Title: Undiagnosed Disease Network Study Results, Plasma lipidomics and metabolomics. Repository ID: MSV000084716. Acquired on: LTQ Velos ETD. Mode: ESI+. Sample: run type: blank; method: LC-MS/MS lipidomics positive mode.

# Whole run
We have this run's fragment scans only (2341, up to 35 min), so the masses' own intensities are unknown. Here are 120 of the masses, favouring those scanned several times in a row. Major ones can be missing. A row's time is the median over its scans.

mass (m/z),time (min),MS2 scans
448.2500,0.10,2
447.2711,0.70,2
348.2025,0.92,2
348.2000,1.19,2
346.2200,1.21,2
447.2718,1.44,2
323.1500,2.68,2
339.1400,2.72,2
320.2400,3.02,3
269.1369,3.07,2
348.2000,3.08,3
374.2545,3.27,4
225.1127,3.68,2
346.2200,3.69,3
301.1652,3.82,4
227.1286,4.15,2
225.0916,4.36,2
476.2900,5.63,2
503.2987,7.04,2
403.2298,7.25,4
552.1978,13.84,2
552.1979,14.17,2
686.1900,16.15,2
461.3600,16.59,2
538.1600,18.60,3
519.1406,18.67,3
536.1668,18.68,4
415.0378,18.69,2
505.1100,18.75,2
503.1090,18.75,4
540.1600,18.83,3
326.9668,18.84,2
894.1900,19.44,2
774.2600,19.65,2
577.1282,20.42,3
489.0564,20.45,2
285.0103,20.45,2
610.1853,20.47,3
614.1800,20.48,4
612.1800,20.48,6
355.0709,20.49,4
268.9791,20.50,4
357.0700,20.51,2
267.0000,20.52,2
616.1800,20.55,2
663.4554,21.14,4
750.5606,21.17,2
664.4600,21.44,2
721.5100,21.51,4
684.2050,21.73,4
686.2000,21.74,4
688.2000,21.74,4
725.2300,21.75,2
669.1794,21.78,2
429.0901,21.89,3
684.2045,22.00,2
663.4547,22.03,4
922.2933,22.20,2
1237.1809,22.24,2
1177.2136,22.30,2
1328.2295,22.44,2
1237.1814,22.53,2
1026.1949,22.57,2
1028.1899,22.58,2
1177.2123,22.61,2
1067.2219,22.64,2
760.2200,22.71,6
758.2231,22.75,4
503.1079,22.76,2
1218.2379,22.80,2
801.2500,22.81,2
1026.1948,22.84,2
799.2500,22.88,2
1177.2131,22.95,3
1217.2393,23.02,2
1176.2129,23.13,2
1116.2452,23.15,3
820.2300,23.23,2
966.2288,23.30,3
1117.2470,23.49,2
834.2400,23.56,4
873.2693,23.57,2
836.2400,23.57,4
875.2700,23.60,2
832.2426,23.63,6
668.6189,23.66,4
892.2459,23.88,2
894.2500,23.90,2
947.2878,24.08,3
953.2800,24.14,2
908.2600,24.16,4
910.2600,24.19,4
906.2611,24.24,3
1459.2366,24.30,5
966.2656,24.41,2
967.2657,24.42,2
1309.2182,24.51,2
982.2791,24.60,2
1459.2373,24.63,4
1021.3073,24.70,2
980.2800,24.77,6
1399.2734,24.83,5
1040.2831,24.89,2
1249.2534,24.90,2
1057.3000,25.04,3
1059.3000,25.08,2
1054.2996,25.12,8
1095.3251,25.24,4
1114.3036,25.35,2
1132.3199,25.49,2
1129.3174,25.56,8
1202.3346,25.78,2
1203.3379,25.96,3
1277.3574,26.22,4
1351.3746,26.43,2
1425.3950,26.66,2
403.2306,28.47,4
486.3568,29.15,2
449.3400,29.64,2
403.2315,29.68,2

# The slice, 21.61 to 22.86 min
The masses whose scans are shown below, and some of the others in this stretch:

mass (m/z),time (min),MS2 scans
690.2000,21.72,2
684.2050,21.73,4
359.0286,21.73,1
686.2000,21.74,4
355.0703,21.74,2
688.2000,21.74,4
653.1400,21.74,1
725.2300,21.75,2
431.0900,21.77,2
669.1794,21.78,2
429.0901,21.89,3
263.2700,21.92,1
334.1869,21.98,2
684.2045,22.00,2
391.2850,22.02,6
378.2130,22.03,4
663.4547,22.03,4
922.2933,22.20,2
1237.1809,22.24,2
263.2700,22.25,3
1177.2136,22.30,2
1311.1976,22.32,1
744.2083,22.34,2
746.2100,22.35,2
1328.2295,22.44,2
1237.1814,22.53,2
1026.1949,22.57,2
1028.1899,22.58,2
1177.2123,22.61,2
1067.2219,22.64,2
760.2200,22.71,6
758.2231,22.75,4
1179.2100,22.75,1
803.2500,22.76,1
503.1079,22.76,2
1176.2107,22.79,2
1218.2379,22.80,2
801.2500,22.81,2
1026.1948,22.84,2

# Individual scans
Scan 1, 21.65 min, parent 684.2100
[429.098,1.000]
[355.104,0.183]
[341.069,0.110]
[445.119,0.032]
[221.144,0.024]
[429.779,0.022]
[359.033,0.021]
Likely siloxane background ion. A better scan would help confirm this. (p = 0.93)

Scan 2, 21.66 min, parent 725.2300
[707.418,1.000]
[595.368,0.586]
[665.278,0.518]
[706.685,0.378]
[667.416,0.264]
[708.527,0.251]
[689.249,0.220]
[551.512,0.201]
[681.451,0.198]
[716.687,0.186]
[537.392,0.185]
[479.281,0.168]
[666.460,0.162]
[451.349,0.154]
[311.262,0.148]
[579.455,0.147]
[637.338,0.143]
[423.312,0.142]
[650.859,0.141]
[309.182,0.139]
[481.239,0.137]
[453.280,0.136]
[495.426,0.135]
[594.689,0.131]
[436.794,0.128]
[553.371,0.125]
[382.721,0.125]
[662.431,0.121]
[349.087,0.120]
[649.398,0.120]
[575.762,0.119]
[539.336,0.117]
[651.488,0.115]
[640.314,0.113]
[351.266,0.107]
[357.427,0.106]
Best ion formula, uncertain: C33H41O18+. A better scan would help confirm this.

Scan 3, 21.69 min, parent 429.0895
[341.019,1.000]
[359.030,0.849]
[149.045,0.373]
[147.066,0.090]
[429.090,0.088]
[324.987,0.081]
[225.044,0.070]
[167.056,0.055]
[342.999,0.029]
Likely siloxane background ion. (p = 0.95)

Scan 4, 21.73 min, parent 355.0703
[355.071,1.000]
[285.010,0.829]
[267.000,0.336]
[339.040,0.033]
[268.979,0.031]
Likely siloxane background ion. (p = 0.95)

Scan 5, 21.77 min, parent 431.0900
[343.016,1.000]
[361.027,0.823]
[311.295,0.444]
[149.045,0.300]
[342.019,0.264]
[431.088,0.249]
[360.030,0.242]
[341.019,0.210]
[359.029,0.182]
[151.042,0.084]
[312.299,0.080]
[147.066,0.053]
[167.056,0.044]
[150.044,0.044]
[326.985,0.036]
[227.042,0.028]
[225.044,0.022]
Likely metal adduct ion. (p = 0.54)

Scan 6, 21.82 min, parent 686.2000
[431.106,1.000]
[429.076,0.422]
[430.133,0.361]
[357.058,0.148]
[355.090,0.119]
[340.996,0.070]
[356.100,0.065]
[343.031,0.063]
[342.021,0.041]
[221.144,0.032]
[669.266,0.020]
Likely siloxane background ion. A better scan would help confirm this. (p = 0.93)

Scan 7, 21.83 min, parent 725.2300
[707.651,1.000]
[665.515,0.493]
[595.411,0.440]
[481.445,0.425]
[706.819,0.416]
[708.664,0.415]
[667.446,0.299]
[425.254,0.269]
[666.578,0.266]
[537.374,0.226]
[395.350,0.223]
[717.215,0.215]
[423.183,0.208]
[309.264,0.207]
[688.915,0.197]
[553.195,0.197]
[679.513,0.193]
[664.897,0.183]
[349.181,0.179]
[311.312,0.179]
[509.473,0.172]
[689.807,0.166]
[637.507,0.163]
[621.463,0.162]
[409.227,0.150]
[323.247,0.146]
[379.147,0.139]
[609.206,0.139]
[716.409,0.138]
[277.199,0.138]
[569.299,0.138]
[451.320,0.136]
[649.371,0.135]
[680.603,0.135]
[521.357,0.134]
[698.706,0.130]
Best ion formula, uncertain: C33H41O18+.

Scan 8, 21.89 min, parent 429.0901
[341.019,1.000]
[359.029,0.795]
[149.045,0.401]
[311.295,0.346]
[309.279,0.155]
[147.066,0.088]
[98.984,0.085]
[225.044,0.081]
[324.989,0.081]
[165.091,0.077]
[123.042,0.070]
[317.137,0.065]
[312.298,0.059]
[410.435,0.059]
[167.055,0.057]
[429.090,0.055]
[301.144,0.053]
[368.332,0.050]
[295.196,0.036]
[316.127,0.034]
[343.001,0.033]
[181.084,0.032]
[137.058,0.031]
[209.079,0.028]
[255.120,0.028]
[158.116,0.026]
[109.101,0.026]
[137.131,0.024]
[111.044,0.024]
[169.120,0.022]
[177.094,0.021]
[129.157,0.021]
Likely siloxane background ion. (p = 0.95)

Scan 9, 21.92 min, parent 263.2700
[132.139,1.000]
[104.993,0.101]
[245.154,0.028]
Best ion formula, uncertain: C14H35N2O2+. (p = 0.74).
Peaks: 132.139: C7H18NO+

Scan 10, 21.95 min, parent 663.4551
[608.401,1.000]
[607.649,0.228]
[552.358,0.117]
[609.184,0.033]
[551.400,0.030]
Likely Tris(2,4-di-tert-butylphenyl)phosphate, CC(C)(C)c1ccc(OP(=O)(Oc2ccc(C(C)(C)C)cc2C(C)(C)C)Oc2ccc(C(C)(C)C)cc2C(C)(C)C)c(C(C)(C)C)c1 (C42H63O4P, [M+H]+). (p = 0.76). Likely class: Organic phosphoric acids and derivatives. A better scan would help confirm this.
Structure candidates for C42H63O4P [M+H]+, most likely first: Tris(2,4-di-tert-butylphenyl)phosphate, CC(C)(C)c1ccc(OP(=O)(Oc2ccc(C(C)(C)C)cc2C(C)(C)C)Oc2ccc(C(C)(C)C)cc2C(C)(C)C)c(C(C)(C)C)c1, p=76%; not listed, p=24%

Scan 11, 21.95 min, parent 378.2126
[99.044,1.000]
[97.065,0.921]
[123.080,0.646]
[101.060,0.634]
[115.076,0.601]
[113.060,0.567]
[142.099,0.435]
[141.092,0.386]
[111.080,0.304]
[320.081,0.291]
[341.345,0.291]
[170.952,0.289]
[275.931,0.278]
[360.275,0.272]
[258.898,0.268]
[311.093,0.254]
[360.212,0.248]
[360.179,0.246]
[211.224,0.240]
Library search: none. Ranked ion formulas (unconfirmed): C17H32NO8+, score 0.35.

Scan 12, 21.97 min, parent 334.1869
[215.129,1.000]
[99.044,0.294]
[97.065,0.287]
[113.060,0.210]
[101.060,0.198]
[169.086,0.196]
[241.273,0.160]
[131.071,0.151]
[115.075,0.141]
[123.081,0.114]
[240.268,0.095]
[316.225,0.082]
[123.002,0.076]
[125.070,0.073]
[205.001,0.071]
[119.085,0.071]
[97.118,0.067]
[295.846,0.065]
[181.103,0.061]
Best ion formula, uncertain: C15H28NO7+. The call may need more than this one scan. (p = 0.74).
Peaks: 215.129: C11H19O4+; 181.103: C14H13+; 169.086: C9H13O3+; 131.071: C6H11O3+; 123.081: C8H11O+; 119.085: C9H11+; 115.075: C6H11O2+; 113.060: C6H9O2+; 101.060: C5H9O2+; 99.044: C5H7O2+; 97.065: C6H9O+

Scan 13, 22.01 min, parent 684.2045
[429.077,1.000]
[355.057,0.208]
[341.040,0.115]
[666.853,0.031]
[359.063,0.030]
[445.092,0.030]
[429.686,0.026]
Likely siloxane background ion. A better scan would help confirm this. (p = 0.93)

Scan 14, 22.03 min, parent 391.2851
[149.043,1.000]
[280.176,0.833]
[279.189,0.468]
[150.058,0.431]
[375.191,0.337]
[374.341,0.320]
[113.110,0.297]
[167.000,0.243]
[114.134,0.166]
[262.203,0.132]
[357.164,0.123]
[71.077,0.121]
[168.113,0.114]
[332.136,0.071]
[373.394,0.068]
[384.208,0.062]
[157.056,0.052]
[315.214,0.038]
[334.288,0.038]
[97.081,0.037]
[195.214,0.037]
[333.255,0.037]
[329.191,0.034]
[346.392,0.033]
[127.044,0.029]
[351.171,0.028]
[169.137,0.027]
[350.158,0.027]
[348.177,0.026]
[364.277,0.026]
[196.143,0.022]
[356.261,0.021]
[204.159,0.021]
Best ion formula, uncertain: C24H39O4+. A better scan would help confirm this. Much of the strong signal is not assigned to this ion.

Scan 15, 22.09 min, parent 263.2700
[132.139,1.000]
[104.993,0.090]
Best ion formula, uncertain: C14H35N2O2+. (p = 0.74).
Peaks: 132.139: C7H18NO+

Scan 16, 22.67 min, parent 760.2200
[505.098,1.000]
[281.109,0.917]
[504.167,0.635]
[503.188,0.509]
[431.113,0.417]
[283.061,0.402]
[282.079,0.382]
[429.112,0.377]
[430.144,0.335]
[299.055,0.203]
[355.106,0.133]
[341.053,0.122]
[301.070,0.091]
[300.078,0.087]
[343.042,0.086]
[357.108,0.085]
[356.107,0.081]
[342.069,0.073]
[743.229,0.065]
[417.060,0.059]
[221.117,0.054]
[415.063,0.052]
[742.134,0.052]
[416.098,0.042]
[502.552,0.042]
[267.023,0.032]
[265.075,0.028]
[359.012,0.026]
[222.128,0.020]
Likely siloxane background ion. A better scan would help confirm this. (p = 0.93)

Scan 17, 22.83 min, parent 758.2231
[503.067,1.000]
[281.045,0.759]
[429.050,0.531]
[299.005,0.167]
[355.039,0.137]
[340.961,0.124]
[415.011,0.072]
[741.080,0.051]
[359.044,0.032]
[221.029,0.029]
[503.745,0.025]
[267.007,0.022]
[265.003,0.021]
Likely siloxane background ion. A better scan would help confirm this. (p = 0.93)

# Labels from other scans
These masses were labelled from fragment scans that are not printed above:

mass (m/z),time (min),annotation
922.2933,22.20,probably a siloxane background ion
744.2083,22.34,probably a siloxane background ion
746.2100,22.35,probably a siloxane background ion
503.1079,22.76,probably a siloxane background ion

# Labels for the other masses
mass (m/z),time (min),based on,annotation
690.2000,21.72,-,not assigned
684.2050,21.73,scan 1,probably a siloxane background ion
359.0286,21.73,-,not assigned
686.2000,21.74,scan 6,probably a siloxane background ion
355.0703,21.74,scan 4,probably a siloxane background ion
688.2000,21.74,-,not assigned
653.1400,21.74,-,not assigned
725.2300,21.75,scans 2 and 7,tentatively C33H41O18+
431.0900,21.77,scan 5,probably a metal adduct ion
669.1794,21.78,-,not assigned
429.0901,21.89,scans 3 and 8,probably a siloxane background ion
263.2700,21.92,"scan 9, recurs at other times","tentatively C14H35N2O2+ (perhaps background, or a peak's tail)"
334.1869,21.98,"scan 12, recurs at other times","tentatively C15H28NO7+ (perhaps background, or a peak's tail)"
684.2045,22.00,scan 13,probably a siloxane background ion
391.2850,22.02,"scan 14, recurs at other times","tentatively C24H39O4+ (the spectrum may be mixed) (perhaps background, or a peak's tail)"
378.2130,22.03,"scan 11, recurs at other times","not assigned (perhaps background, or a peak's tail)"
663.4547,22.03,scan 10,"likely Tris(2,4-di-tert-butylphenyl)phosphate, C42H63O4P [M+H]+, usually a lab contaminant"
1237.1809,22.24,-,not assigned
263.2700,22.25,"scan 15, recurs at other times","tentatively C14H35N2O2+ (perhaps background, or a peak's tail)"
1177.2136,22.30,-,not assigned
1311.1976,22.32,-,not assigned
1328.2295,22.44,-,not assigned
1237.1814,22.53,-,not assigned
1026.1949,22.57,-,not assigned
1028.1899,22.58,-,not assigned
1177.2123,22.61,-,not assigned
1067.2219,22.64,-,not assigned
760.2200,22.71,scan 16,probably a siloxane background ion
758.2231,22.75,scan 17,probably a siloxane background ion
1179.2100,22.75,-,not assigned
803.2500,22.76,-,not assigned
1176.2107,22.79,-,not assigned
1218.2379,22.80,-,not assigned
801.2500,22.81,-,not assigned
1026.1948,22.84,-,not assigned